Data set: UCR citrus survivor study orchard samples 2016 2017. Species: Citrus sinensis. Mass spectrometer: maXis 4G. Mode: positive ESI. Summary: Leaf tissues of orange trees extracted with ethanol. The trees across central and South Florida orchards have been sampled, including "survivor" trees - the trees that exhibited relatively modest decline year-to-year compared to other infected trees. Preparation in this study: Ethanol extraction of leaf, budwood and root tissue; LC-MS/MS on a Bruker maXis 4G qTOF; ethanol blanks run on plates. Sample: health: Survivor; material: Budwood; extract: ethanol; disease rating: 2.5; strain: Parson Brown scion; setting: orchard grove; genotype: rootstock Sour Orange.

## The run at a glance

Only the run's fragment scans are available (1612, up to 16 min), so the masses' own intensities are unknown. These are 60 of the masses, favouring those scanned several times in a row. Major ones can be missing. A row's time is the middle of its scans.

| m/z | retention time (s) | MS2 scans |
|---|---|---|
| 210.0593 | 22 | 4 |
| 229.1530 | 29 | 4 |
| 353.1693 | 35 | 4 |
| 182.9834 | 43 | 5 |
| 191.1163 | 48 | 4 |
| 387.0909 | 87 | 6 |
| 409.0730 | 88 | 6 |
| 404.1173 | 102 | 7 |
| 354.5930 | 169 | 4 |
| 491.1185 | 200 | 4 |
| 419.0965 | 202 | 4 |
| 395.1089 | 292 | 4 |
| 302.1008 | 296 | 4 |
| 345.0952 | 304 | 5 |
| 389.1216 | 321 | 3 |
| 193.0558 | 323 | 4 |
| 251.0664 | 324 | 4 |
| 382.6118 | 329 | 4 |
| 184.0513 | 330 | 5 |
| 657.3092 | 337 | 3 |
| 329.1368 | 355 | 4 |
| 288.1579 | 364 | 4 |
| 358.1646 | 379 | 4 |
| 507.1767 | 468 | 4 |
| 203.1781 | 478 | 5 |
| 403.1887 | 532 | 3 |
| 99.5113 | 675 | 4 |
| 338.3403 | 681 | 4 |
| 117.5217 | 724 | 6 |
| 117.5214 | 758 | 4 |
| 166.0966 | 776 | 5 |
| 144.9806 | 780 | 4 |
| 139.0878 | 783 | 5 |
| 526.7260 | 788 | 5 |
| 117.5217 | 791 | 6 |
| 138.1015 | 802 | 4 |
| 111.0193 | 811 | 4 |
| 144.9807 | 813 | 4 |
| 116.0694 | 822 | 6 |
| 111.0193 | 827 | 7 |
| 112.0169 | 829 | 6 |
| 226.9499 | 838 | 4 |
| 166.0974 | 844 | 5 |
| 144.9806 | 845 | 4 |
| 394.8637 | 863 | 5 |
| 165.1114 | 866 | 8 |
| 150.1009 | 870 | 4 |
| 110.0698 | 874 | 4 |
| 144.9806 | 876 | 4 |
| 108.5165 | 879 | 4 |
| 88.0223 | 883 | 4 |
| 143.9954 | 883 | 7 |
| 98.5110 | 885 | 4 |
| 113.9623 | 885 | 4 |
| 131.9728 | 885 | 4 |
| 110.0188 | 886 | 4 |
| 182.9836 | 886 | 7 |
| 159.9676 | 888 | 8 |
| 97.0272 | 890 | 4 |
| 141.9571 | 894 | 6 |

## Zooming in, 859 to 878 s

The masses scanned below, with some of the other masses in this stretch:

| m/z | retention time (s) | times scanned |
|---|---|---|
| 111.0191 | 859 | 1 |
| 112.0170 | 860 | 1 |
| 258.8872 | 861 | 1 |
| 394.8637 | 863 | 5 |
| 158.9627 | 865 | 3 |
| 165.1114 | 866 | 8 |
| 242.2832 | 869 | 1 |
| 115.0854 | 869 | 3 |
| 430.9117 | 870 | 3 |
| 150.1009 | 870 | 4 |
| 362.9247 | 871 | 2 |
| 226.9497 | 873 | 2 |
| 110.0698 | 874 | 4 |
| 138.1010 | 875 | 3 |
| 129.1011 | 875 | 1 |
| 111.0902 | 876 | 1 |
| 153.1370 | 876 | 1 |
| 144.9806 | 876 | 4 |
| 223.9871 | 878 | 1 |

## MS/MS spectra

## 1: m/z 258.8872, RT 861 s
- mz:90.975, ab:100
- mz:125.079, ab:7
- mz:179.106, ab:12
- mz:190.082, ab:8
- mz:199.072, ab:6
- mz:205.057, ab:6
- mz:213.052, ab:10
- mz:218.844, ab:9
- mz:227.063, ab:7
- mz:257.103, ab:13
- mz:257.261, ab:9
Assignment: Likely salt cluster ion: CH5O4Cl2Na3K+. This scan alone may not settle the call.

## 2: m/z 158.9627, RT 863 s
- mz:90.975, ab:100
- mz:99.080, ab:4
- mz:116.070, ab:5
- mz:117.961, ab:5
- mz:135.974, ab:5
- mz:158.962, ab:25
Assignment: Likely salt cluster ion.

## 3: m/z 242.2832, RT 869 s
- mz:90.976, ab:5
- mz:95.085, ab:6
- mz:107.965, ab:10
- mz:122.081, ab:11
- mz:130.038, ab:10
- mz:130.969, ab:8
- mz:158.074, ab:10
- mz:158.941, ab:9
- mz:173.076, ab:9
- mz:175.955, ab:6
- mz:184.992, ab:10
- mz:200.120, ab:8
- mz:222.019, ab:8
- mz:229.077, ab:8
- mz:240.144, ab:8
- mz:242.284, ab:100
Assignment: Composition C16H36N+; not identified further. This scan alone may not settle the call.

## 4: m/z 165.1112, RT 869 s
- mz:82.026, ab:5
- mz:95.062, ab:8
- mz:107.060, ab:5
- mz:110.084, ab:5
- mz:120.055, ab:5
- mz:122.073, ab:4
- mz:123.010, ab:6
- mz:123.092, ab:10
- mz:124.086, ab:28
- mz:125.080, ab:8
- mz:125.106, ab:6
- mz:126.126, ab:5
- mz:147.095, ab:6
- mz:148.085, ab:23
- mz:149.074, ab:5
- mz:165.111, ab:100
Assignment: Tentative composition C8H13N4+.
Peak assignments:
107.060 C6H7N2+ (loss of C2H6N2)
120.055 C6H6N3+ (loss of C2H7N)
123.092 C7H11N2+ (loss of CH2N2)
124.086 C6H10N3+ (loss of C2H3N)
125.080 C5H9N4+ (loss of C3H4)
125.106 C7H13N2+ (loss of CN2)
148.085 C8H10N3+ (loss of NH3)
165.111 C8H13N4+ precursor

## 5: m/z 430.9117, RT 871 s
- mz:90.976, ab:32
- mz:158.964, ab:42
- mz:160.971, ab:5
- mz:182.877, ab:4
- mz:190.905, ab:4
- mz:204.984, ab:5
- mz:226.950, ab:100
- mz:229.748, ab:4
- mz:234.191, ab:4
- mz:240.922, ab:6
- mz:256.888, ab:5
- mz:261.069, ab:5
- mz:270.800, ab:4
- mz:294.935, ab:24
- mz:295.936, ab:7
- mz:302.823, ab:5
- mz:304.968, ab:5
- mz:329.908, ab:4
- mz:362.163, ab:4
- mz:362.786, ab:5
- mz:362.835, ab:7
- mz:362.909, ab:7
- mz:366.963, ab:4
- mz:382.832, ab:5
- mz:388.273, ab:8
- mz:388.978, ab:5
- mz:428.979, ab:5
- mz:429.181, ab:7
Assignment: Likely salt cluster ion.

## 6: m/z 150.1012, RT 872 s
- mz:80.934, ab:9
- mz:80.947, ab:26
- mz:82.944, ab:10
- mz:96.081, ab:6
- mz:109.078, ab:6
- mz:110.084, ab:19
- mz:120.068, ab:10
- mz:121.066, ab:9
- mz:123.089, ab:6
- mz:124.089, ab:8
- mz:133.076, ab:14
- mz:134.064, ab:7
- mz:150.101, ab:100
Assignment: Composition C8H12N3+; not identified further. This scan alone may not settle the call.

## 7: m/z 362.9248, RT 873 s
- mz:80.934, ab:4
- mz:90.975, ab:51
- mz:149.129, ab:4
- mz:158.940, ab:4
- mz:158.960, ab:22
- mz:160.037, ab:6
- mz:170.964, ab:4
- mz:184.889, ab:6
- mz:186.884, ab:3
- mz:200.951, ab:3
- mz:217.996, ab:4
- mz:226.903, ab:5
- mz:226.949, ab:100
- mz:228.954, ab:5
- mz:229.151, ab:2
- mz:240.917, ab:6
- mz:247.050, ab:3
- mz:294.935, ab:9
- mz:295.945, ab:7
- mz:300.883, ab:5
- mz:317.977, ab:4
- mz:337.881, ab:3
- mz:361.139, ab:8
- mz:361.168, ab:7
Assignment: Likely salt cluster ion.

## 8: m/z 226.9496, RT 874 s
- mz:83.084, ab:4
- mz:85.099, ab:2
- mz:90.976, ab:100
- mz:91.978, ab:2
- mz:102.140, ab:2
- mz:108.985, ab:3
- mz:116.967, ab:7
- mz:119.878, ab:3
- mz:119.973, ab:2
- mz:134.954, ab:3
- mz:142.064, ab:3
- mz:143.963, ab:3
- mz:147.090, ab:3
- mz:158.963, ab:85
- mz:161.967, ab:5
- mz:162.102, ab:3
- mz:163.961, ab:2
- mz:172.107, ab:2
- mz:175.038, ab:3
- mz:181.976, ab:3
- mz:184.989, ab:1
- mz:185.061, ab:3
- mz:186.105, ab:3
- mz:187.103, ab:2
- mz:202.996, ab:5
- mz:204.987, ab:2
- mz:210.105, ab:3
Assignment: Likely salt cluster ion.

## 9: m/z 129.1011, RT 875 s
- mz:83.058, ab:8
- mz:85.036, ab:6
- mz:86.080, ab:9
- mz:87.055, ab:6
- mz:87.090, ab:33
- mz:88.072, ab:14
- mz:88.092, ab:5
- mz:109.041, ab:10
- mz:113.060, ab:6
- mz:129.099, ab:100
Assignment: Precursor loses C2H2O to 87.090, C3H6 to 87.055, C2H6O to 83.058. Small ions: 87.090 C4H11N2+, 87.055 C3H7N2O+.

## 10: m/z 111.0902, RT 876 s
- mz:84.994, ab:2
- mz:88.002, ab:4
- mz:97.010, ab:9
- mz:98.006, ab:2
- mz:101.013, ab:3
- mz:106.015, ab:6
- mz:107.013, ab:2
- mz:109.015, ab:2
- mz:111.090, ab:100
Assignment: Tentative composition C6H11N2+. This scan alone may not settle the call.

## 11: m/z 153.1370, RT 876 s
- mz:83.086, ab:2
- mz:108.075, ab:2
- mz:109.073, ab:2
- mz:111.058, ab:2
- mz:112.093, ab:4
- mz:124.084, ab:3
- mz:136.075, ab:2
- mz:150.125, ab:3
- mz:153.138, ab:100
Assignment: Tentative composition C9H17N2+. This scan alone may not settle the call.

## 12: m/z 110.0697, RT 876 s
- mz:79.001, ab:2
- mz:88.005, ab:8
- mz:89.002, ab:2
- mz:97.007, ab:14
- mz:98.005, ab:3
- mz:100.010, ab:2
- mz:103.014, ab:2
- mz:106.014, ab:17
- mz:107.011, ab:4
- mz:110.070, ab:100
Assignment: Composition C5H8N3+; not identified further. This scan alone may not settle the call.

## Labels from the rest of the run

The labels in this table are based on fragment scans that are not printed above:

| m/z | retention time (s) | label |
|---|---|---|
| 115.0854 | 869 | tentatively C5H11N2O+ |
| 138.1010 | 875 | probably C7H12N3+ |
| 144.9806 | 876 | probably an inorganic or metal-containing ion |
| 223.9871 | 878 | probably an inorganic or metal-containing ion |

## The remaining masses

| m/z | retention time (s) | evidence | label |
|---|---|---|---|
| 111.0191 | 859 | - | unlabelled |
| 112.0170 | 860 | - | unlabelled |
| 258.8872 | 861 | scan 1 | probably a salt cluster ion |
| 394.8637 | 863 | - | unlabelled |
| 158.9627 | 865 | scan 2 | probably a salt cluster ion |
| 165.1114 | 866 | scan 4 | tentatively C8H13N4+ |
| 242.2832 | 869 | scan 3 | probably C16H36N+ |
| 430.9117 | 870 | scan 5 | probably a salt cluster ion |
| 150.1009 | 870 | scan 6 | probably C8H12N3+ |
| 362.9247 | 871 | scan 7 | probably a salt cluster ion |
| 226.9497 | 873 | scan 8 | probably a salt cluster ion |
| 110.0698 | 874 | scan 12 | probably C5H8N3+ |
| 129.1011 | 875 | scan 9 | unlabelled |
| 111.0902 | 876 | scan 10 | tentatively C6H11N2+ |
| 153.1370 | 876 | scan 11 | tentatively C9H17N2+ |